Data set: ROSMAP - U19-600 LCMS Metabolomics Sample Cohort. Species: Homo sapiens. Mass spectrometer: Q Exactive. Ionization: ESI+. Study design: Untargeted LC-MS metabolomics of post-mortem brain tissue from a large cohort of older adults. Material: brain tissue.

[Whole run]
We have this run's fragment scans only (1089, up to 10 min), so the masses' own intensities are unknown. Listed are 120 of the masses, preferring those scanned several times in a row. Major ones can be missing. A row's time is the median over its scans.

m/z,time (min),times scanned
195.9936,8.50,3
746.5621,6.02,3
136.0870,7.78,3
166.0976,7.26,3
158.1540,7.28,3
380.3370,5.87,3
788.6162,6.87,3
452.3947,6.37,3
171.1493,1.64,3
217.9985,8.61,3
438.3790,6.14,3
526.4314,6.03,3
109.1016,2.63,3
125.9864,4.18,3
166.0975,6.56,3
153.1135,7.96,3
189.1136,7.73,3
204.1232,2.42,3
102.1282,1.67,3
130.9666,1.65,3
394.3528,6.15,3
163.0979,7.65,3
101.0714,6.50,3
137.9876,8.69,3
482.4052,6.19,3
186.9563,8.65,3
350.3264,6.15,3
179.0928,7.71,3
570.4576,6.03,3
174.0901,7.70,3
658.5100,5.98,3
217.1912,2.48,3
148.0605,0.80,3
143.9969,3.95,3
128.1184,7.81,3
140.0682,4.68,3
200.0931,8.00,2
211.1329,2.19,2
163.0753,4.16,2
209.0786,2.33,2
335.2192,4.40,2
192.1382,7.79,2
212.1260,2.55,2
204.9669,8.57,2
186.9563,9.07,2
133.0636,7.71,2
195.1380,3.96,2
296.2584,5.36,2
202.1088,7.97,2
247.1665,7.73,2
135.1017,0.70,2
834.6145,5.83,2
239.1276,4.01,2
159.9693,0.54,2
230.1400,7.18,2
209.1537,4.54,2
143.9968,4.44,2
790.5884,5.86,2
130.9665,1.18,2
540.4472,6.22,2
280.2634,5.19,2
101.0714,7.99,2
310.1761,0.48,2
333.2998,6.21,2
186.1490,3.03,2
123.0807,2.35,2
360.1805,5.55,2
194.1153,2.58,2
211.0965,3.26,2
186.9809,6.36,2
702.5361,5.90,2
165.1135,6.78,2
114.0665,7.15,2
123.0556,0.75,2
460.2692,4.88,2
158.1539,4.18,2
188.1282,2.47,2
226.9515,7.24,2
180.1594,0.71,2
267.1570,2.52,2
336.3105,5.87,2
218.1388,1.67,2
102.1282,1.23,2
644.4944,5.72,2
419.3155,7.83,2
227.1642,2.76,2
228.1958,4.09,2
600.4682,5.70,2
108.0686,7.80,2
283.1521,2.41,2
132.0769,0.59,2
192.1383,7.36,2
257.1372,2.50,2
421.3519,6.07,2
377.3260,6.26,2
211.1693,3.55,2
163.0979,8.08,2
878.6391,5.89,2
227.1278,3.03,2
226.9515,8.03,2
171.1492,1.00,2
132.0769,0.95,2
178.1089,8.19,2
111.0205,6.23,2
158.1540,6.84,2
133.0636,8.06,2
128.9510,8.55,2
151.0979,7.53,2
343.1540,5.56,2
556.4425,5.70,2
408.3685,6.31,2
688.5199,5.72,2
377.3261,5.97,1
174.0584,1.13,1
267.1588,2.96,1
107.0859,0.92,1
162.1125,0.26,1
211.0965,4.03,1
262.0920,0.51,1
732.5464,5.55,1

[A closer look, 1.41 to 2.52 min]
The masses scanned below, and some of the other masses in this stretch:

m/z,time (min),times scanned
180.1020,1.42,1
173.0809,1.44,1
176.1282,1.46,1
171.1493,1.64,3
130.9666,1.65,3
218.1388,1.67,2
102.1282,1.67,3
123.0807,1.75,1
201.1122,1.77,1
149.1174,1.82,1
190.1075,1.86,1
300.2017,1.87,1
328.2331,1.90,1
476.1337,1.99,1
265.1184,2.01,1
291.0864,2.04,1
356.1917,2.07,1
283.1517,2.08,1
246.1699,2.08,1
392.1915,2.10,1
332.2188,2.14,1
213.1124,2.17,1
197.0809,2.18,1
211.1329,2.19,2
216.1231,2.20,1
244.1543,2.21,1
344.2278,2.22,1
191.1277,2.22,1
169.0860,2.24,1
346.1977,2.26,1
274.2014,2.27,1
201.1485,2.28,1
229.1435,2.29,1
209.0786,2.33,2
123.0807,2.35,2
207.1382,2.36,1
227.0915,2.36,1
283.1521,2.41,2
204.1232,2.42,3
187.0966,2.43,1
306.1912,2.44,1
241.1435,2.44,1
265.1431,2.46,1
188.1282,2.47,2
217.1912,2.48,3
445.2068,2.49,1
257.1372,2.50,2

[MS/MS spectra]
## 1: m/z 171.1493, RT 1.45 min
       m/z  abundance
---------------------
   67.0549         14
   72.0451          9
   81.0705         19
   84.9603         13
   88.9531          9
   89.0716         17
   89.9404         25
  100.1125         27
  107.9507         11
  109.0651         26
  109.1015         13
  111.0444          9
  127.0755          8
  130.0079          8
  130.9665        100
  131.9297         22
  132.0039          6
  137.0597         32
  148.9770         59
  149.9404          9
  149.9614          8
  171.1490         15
Ion formula probably C9H19N2O+. Some main peaks are unassigned, so the spectrum may be mixed.

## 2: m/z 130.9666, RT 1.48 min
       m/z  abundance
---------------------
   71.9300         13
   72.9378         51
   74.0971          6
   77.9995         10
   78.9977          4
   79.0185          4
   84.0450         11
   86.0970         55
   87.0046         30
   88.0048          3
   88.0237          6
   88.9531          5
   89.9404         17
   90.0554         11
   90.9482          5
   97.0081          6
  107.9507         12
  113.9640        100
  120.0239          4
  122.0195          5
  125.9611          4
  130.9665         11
Reads as iron adduct ion (FeC2H5NO2+). (p = 0.97)

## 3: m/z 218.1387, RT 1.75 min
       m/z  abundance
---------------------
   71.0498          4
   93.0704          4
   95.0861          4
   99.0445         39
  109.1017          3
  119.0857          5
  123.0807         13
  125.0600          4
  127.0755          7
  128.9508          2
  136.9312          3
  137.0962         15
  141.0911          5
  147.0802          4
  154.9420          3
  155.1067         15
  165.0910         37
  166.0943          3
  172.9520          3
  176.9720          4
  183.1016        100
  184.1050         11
C10H20NO4+; most likely C10H16O4 as [M+NH4]+. No structure assigned. (p = 0.98).
Ranked candidates for C10H16O4 [M+NH4]+:
- 6,9-dioxo-decanoic acid, CC(=O)CCC(=O)CCCCC(=O)O: 0.18
- other: 0.82
Peak formulas, by exact mass:
- 183.1016 C10H15O3+ (loss of H2O + NH3)
- 165.0910 C10H13O2+ (loss of 2 H2O + NH3)
- 155.1067 C9H15O2+ (loss of CH5NO2)
- 147.0802 C10H11O+
- 141.0911 C8H13O2+ (loss of C2H7NO2)
- 137.0962 C9H13O+
- 127.0755 C7H11O2+ (loss of C3H9NO2)
- 125.0600 C7H9O2+
- 123.0807 C8H11O+
- 119.0857 C9H11+
- 99.0445 C5H7O2+
- 95.0861 C7H11+
- 93.0704 C7H9+
- 71.0498 C4H7O+

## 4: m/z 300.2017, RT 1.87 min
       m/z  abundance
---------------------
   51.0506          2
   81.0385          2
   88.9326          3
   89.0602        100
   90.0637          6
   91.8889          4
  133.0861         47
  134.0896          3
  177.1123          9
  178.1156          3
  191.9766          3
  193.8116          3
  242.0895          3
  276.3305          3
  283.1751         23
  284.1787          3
Best structure, with high confidence: Hexaethylene glycol, OCCOCCOCCOCCOCCOCCO (C12H26O7, [M+NH4]+). (p = 0.92).
Ranked candidates for C12H26O7 [M+NH4]+:
- Hexaethylene glycol, OCCOCCOCCOCCOCCOCCO: 0.92
- other: 0.08
Peak formulas, by exact mass:
- 283.1751 C12H27O7+ (loss of NH3)
- 133.0861 C6H13O3+ (*CCOCCOCCO)
- 89.0602 C4H9O2+ (*CCOCCO)

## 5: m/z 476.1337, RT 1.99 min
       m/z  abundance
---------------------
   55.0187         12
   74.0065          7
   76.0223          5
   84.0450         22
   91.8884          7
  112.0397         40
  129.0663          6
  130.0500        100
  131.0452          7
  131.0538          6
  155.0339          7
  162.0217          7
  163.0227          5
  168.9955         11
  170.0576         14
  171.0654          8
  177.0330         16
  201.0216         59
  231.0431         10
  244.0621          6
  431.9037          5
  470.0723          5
C18H26N3O10S+; most likely C18H25N3O10S as [M+H]+. No structure assigned. (p = 0.97). Likely class: Carboxylic acids and derivatives.
Peak formulas, by exact mass:
- 201.0216 C8H9O4S+
- 171.0654 C8H11O4+
- 170.0576 C8H10O4+•
- 168.9955 C7H5O3S+
- 155.0339 C7H7O4+
- 131.0452 C4H7N2O3+
- 130.0500 C5H8NO3+
- 129.0663 C5H9N2O2+
- 112.0397 C5H6NO2+
- 84.0450 C4H6NO+
- 76.0223 C2H6NS+
- 74.0065 C2H4NS+
- 55.0187 C3H3O+

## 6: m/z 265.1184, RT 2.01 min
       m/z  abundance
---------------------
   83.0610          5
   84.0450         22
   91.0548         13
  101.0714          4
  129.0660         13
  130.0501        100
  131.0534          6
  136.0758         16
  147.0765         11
[M+H]+, C13H16N2O4, NC(=O)CCC(NC(=O)Cc1ccccc1)C(=O)O, Phenylacetylglutamine [level 2].
Peak formulas, by exact mass:
- 147.0765 C5H11N2O3+ (*NC(CCC(N)=O)C(=O)O)
- 136.0758 C8H10NO+ (*NC(=O)Cc1ccccc1)
- 130.0501 C5H8NO3+ (*C(CCC(N)=O)C(=O)O)
- 129.0660 C5H9N2O2+
- 101.0714 C4H9N2O+
- 91.0548 C7H7+ benzyl/tropylium
- 84.0450 C4H6NO+
- 83.0610 C4H7N2+

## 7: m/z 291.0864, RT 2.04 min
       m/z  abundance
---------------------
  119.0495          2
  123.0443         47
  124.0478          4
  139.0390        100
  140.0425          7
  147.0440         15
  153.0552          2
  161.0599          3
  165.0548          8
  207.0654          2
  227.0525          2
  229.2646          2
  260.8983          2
Neutral formula C15H14O6 ([M+H]+); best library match epicatechin, SMILES Oc1cc(O)c2c(c1)OC(c1ccc(O)c(O)c1)C(O)C2. Could also be 3`,4,4`,5,7-Pentahydroxyflavan (Oc1cc(O)c2c(c1)OC(c1ccc(O)c(O)c1)CC2O).
Peak formulas, by exact mass:
- 207.0654 C11H11O4+ (loss of C4H4O2)
- 165.0548 C9H9O3+
- 161.0599 C10H9O2+
- 147.0440 C9H7O2+
- 139.0390 C7H7O3+
- 123.0443 C7H7O2+
- 119.0495 C8H7O+

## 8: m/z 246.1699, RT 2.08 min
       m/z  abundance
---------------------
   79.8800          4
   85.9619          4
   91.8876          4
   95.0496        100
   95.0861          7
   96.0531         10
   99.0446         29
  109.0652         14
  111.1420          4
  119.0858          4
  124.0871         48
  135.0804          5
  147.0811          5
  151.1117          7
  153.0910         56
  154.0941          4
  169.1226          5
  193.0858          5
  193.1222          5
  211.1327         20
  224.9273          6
C12H24NO4+; most likely C12H20O4 as [M+NH4]+. No structure assigned. (p = 0.97).
Peak formulas, by exact mass:
- 211.1327 C12H19O3+ (loss of H2O + NH3)
- 193.1222 C12H17O2+ (loss of 2 H2O + NH3)
- 169.1226 C10H17O2+ (loss of C2H7NO2)
- 153.0910 C9H13O2+
- 151.1117 C10H15O+
- 147.0811 C10H11O+
- 135.0804 C9H11O+
- 109.0652 C7H9O+
- 99.0446 C5H7O2+
- 95.0861 C7H11+
- 95.0496 C6H7O+

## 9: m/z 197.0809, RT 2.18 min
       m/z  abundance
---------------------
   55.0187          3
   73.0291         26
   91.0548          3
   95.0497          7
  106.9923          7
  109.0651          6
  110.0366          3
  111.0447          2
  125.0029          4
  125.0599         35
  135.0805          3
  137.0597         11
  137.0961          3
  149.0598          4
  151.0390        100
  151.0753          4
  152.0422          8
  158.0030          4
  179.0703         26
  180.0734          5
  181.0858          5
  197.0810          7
C10H13O4+; most likely C10H12O4 as [M+H]+. No structure assigned. (p = 0.99).
Ranked candidates for C10H12O4 [M+H]+:
- beta-Hydroxypropiovanillone, COc1cc(C(=O)CCO)ccc1O: 0.12
- other: 0.88
Peak formulas, by exact mass:
- 197.0810 C10H13O4+ (precursor)
- 179.0703 C10H11O3+ (loss of H2O)
- 151.0390 C8H7O3+ (loss of C2H6O)
- 149.0598 C9H9O2+ (loss of CH4O2)
- 137.0597 C8H9O2+ (loss of C2H4O2)
- 125.0599 C7H9O2+ (loss of C3H4O2)
- 109.0651 C7H9O+ (loss of C3H4O3)
- 95.0497 C6H7O+
- 73.0291 C3H5O2+

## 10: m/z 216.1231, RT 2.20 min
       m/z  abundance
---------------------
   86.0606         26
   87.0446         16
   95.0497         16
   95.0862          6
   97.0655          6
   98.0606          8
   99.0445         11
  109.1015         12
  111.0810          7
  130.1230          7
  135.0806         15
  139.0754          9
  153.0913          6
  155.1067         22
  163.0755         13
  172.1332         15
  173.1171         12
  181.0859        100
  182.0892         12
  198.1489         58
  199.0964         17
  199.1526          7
Ion formula C10H18NO4+; adduct and structure open. (p = 1.00).
Peak formulas, by exact mass:
- 199.0964 C10H15O4+ (loss of NH3)
- 181.0859 C10H13O3+ (loss of H2O + NH3)
- 173.1171 C9H17O3+ (loss of HNCO)
- 172.1332 C9H18NO2+ (loss of CO2)
- 163.0755 C10H11O2+ (loss of 2 H2O + NH3)
- 155.1067 C9H15O2+ (loss of CH3NO2)
- 153.0913 C9H13O2+ (loss of CH5NO2)
- 139.0754 C8H11O2+ (loss of C2H7NO2)
- 135.0806 C9H11O+
- 111.0810 C7H11O+
- 109.1015 C8H13+
- 99.0445 C5H7O2+
- 97.0655 C6H9O+
- 95.0862 C7H11+
- 95.0497 C6H7O+
- 87.0446 C4H7O2+

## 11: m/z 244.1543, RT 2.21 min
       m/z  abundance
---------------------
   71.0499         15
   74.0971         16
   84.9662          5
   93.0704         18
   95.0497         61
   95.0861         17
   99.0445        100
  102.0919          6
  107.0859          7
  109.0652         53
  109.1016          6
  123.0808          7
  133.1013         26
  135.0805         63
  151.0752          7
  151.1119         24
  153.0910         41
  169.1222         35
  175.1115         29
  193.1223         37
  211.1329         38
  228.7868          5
Ion formula C12H22NO4+; adduct and structure open. (p = 0.99).
Peak formulas, by exact mass:
- 169.1222 C10H17O2+ (loss of C2H5NO2)
- 153.0910 C9H13O2+ (loss of C3H9NO2)
- 151.1119 C10H15O+ (loss of C2H7NO3)
- 151.0752 C9H11O2+
- 135.0805 C9H11O+
- 133.1013 C10H13+
- 123.0808 C8H11O+
- 109.1016 C8H13+
- 109.0652 C7H9O+
- 107.0859 C8H11+
- 102.0919 C5H12NO+
- 99.0445 C5H7O2+
- 95.0861 C7H11+
- 95.0497 C6H7O+
- 93.0704 C7H9+
- 74.0971 C4H12N+
- 71.0499 C4H7O+

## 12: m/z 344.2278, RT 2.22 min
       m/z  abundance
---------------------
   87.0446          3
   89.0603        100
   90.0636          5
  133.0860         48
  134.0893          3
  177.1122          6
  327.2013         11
Best structure, with high confidence: heptaethylene glycol, OCCOCCOCCOCCOCCOCCOCCO (C14H30O8, [M+NH4]+). (p = 0.96). Likely class: Organooxygen compounds.
Ranked candidates for C14H30O8 [M+NH4]+:
- heptaethylene glycol, OCCOCCOCCOCCOCCOCCOCCO: 0.96
- other: 0.04
Peak formulas, by exact mass:
- 327.2013 C14H31O8+ (loss of NH3)
- 177.1122 C8H17O4+ (*CCOCCOCCOCCO)
- 133.0860 C6H13O3+ (*CCOCCOCCO)
- 89.0603 C4H9O2+ (*CCOCCO)

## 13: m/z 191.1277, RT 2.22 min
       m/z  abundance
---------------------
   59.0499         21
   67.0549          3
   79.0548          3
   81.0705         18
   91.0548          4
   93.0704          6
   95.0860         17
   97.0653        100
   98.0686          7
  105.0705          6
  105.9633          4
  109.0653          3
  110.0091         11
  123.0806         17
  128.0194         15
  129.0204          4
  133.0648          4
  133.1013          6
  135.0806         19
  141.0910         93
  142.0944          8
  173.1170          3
C9H19O4+; most likely C9H18O4 as [M+H]+. No structure assigned. (p = 0.95).
Ranked candidates for C9H18O4 [M+H]+:
- 2-(methoxymethyl)-4,6-dimethyloxane-3,5-diol, COCC1OC(C)C(O)C(C)C1O: 0.04
- methyl (6S)-6,8-dihydroxyoctanoate, COC(=O)CCCCC(O)CCO: 0.04
- 2-(methoxymethyl)-5,6-dimethyloxane-3,4-diol, COCC1OC(C)C(C)C(O)C1O: 0.04
- other: 0.88
Peak formulas, by exact mass:
- 141.0910 C8H13O2+
- 123.0806 C8H11O+
- 105.0705 C8H9+
- 97.0653 C6H9O+
- 95.0860 C7H11+
- 93.0704 C7H9+
- 91.0548 C7H7+
- 81.0705 C6H9+
- 59.0499 C3H7O+

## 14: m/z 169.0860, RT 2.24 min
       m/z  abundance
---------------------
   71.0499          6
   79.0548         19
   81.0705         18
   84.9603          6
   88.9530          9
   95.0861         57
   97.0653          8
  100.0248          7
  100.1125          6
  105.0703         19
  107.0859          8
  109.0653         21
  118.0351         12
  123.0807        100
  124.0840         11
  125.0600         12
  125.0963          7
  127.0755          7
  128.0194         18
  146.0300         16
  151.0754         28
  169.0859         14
Ion formula C9H13O3+; adduct and structure open. (p = 1.00).
Peak formulas, by exact mass:
- 169.0859 C9H13O3+ (precursor)
- 151.0754 C9H11O2+ (loss of H2O)
- 127.0755 C7H11O2+ (loss of C2H2O)
- 125.0963 C8H13O+ (loss of CO2)
- 125.0600 C7H9O2+ (loss of C2H4O)
- 123.0807 C8H11O+ (loss of CH2O2)
- 109.0653 C7H9O+ (loss of C2H4O2)
- 107.0859 C8H11+ (loss of CH2O3)
- 105.0703 C8H9+ (loss of CH2O2 + H2O)
- 97.0653 C6H9O+ (loss of C3H4O2)
- 95.0861 C7H11+ (loss of C2H2O3)
- 81.0705 C6H9+ (loss of C3H4O3)
- 79.0548 C6H7+ (loss of C3H6O3)
- 71.0499 C4H7O+ (loss of C5H6O2)

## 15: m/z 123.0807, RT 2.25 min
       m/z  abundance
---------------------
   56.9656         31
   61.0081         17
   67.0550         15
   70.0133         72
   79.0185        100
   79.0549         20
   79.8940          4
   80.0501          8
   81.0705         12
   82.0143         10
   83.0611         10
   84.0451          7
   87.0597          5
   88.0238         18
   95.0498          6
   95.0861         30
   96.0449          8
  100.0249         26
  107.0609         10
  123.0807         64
C8H11O+; most likely C8H10O as [M+H]+. No structure assigned. (p = 0.96).
Peak formulas, by exact mass:
- 123.0807 C8H11O+ (precursor)
- 95.0861 C7H11+ (loss of CO)
- 95.0498 C6H7O+ (loss of C2H4)
- 81.0705 C6H9+ (loss of C2H2O)
- 79.0549 C6H7+ (loss of C2H4O)
- 79.0185 C5H3O+ (loss of C3H8)
- 67.0550 C5H7+ (loss of C3H4O)

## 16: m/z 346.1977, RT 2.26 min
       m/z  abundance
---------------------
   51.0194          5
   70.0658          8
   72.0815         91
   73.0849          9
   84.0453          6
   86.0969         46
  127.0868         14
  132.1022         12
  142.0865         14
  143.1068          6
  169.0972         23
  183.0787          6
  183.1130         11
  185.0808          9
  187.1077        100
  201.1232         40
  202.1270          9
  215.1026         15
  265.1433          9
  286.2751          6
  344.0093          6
C15H28N3O6+; most likely C15H27N3O6 as [M+H]+. No structure assigned. (p = 0.96). Likely class: Polypeptides.
Ranked candidates for C15H27N3O6 [M+H]+:
- Val-Asp-Ile, CCC(C)C(NC(=O)C(CC(=O)O)NC(=O)C(N)C(C)C)C(=O)O: 0.09
- Val-Asp-Leu, CC(C)CC(NC(=O)C(CC(=O)O)NC(=O)C(N)C(C)C)C(=O)O: 0.07
- other: 0.84
Peak formulas, by exact mass:
- 215.1026 C9H15N2O4+
- 201.1232 C9H17N2O3+
- 187.1077 C8H15N2O3+
- 185.0808 C9H13O4+
- 183.1130 C9H15N2O2+
- 169.0972 C8H13N2O2+
- 143.1068 C8H15O2+
- 142.0865 C7H12NO2+
- 132.1022 C6H14NO2+
- 127.0868 C6H11N2O+
- 86.0969 C5H12N+
- 84.0453 C4H6NO+
- 72.0815 C4H10N+
- 70.0658 C4H8N+

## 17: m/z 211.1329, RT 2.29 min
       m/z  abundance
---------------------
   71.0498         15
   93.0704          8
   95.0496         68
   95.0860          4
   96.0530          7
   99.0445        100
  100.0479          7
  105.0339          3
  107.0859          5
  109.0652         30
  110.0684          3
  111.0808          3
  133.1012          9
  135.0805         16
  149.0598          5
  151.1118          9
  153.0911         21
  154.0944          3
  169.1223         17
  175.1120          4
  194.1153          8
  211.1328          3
Ion formula C12H19O3+; adduct and structure open. (p = 1.00).
Peak formulas, by exact mass:
- 211.1328 C12H19O3+ (precursor)
- 169.1223 C10H17O2+ (loss of C2H2O)
- 153.0911 C9H13O2+ (loss of C3H6O)
- 151.1118 C10H15O+ (loss of C2H4O2)
- 149.0598 C9H9O2+
- 135.0805 C9H11O+ (loss of C3H8O2)
- 133.1012 C10H13+ (loss of C2H6O3)
- 109.0652 C7H9O+
- 107.0859 C8H11+
- 99.0445 C5H7O2+
- 95.0496 C6H7O+
- 93.0704 C7H9+
- 71.0498 C4H7O+

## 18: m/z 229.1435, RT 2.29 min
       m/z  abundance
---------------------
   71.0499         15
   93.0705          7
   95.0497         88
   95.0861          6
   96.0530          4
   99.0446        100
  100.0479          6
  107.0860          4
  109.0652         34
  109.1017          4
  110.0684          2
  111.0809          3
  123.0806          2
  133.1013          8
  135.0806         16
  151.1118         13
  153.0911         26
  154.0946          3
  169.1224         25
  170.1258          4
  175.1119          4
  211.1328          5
C12H21O4+; most likely C12H20O4 as [M+H]+. No structure assigned. (p = 0.96).
Peak formulas, by exact mass:
- 211.1328 C12H19O3+ (loss of H2O)
- 169.1224 C10H17O2+ (loss of C2H4O2)
- 153.0911 C9H13O2+ (loss of C3H8O2)
- 151.1118 C10H15O+ (loss of C2H6O3)
- 135.0806 C9H11O+
- 133.1013 C10H13+
- 109.1017 C8H13+
- 109.0652 C7H9O+
- 99.0446 C5H7O2+
- 95.0861 C7H11+
- 95.0497 C6H7O+
- 93.0705 C7H9+
- 71.0499 C4H7O+

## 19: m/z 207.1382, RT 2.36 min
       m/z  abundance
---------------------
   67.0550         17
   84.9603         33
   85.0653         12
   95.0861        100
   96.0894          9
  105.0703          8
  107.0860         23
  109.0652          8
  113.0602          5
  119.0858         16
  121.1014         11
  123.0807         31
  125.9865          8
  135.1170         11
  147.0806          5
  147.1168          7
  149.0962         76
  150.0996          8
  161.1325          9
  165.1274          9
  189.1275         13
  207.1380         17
Ion formula C13H19O2+; adduct and structure open. (p = 1.00).
Ranked candidates for C13H18O2 [M+H]+:
- 4-Oxo-b-ionone, CC(=O)C=CC1=C(C)C(=O)CCC1(C)C: 0.08
- 3,5,5-trimethyl-4-[(E)-3-oxobut-1-enyl]cyclohex-2-en-1-one, CC(=O)C=CC1C(C)=CC(=O)CC1(C)C: 0.05
- other: 0.87
Peak formulas, by exact mass:
- 207.1380 C13H19O2+ (precursor)
- 189.1275 C13H17O+ (loss of H2O)
- 165.1274 C11H17O+ (loss of C2H2O)
- 161.1325 C12H17+ (loss of CH2O2)
- 149.0962 C10H13O+ (loss of C3H6O)
- 147.1168 C11H15+ (loss of C2H4O2)
- 147.0806 C10H11O+ (loss of C3H8O)
- 135.1170 C10H15+ (loss of C3H4O2)
- 123.0807 C8H11O+ (loss of C5H8O)
- 121.1014 C9H13+ (loss of C4H6O2)
- 119.0858 C9H11+ (loss of C4H8O2)
- 113.0602 C6H9O2+ (loss of C7H10)
- 109.0652 C7H9O+ (loss of C6H10O)
- 107.0860 C8H11+
- 105.0703 C8H9+
- 95.0861 C7H11+
- 85.0653 C5H9O+
- 67.0550 C5H7+

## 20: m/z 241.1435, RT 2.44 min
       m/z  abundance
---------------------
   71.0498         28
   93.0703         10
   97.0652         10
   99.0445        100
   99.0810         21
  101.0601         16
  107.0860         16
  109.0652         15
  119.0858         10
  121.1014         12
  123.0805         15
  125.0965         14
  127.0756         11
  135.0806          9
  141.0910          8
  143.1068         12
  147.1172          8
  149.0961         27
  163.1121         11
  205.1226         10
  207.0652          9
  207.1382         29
C13H21O4+; most likely C13H20O4 as [M+H]+. No structure assigned. (p = 0.92).
Peak formulas, by exact mass:
- 205.1226 C13H17O2+ (loss of 2 H2O)
- 163.1121 C11H15O+ (loss of C2H6O3)
- 149.0961 C10H13O+ (loss of C3H8O3)
- 147.1172 C11H15+ (loss of C2H6O4)
- 143.1068 C8H15O2+ (loss of C5H6O2)
- 141.0910 C8H13O2+
- 135.0806 C9H11O+
- 127.0756 C7H11O2+
- 125.0965 C8H13O+
- 123.0805 C8H11O+
- 121.1014 C9H13+
- 119.0858 C9H11+
- 109.0652 C7H9O+
- 107.0860 C8H11+
- 101.0601 C5H9O2+
- 99.0810 C6H11O+
- 99.0445 C5H7O2+
- 97.0652 C6H9O+
- 93.0703 C7H9+
- 71.0498 C4H7O+

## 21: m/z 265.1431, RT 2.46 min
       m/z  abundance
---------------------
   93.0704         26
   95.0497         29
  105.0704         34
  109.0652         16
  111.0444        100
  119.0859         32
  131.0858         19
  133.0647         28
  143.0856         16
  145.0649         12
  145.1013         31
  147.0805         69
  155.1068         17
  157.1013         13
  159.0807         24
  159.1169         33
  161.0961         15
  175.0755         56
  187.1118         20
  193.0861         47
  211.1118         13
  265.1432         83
Ion formula C15H21O4+; adduct and structure open. (p = 1.00).
Peak formulas, by exact mass:
- 265.1432 C15H21O4+ (precursor)
- 211.1118 C15H15O+ (loss of 3 H2O)
- 193.0861 C11H13O3+ (loss of C4H8O)
- 187.1118 C13H15O+ (loss of C2H6O3)
- 175.0755 C11H11O2+ (loss of C4H10O2)
- 161.0961 C11H13O+
- 159.1169 C12H15+
- 159.0807 C11H11O+
- 157.1013 C12H13+
- 155.1068 C9H15O2+
- 147.0805 C10H11O+
- 145.1013 C11H13+
- 145.0649 C10H9O+
- 143.0856 C11H11+
- 133.0647 C9H9O+
- 131.0858 C10H11+
- 119.0859 C9H11+
- 111.0444 C6H7O2+
- 109.0652 C7H9O+
- 105.0704 C8H9+
- 95.0497 C6H7O+
- 93.0704 C7H9+

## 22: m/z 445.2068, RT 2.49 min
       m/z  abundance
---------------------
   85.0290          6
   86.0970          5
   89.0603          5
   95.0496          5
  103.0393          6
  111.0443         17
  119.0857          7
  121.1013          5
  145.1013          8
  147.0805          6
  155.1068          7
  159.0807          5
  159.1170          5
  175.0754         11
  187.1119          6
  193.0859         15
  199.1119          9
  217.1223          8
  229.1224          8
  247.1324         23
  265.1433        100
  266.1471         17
C21H32O10, [M+H]+: C(O)C1OC(OC2CC3(C)COC(C)(C2)C3(O)C=CC(C)=CC(=O)O)C(O)C(O)C1O or an isomer (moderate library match).
Peak formulas, by exact mass:
- 265.1433 C15H21O4+
- 229.1224 C15H17O2+
- 217.1223 C14H17O2+
- 199.1119 C14H15O+
- 193.0859 C11H13O3+
- 187.1119 C13H15O+
- 175.0754 C11H11O2+
- 159.1170 C12H15+
- 159.0807 C11H11O+
- 147.0805 C10H11O+
- 145.1013 C11H13+
- 121.1013 C9H13+
- 119.0857 C9H11+
- 111.0443 C6H7O2+
- 95.0496 C6H7O+
- 85.0290 C4H5O2+

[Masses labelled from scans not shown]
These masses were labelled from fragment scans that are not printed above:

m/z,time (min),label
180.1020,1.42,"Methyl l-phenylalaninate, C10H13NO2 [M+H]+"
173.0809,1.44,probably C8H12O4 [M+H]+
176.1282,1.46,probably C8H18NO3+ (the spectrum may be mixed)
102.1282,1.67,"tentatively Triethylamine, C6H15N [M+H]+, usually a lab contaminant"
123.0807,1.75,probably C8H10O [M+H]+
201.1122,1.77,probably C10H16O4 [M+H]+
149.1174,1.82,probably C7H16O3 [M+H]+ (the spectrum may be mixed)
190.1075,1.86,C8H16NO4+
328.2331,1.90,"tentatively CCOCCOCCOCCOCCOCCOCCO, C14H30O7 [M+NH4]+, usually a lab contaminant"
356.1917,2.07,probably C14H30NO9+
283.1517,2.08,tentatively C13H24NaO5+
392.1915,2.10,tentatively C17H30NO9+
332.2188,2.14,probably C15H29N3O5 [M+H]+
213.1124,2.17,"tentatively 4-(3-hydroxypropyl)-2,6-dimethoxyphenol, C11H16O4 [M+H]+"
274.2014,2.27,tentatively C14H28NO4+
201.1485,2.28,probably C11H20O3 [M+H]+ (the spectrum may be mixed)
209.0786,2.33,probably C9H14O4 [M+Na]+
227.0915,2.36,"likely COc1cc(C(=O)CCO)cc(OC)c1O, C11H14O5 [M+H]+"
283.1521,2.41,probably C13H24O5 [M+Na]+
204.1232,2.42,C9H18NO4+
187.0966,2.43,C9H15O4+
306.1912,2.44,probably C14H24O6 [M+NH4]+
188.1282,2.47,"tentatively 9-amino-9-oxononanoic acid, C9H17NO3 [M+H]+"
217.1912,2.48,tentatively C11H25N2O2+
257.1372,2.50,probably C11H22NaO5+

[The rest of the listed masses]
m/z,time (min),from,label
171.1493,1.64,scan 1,tentatively C9H19N2O+ (the spectrum may be mixed)
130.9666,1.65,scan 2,probably an iron adduct ion
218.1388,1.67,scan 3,probably C10H16O4 [M+NH4]+
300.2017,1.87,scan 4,"Hexaethylene glycol, C12H26O7 [M+NH4]+, usually a lab contaminant"
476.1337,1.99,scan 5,probably C18H25N3O10S [M+H]+
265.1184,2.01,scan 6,"putatively Phenylacetylglutamine, C13H16N2O4 [M+H]+"
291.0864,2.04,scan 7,"putatively epicatechin or an isomer, C15H14O6 [M+H]+"
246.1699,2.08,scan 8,probably C12H20O4 [M+NH4]+
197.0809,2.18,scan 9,probably C10H12O4 [M+H]+
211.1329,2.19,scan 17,C12H19O3+
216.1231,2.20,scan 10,C10H18NO4+
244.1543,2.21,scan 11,C12H22NO4+
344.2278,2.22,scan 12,"heptaethylene glycol, C14H30O8 [M+NH4]+, usually a lab contaminant"
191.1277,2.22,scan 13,probably C9H18O4 [M+H]+
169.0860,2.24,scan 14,C9H13O3+
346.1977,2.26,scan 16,probably C15H27N3O6 [M+H]+
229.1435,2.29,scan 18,probably C12H20O4 [M+H]+
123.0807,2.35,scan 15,probably C8H10O [M+H]+
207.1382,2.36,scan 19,C13H19O2+
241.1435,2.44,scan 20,probably C13H20O4 [M+H]+
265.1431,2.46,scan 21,C15H21O4+
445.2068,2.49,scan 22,"tentatively CC(C=CC1(O)C2(C)COC1(C)CC(OC1OC(CO)C(O)C(O)C1O)C2)=CC(=O)O or an isomer, C21H32O10 [M+H]+"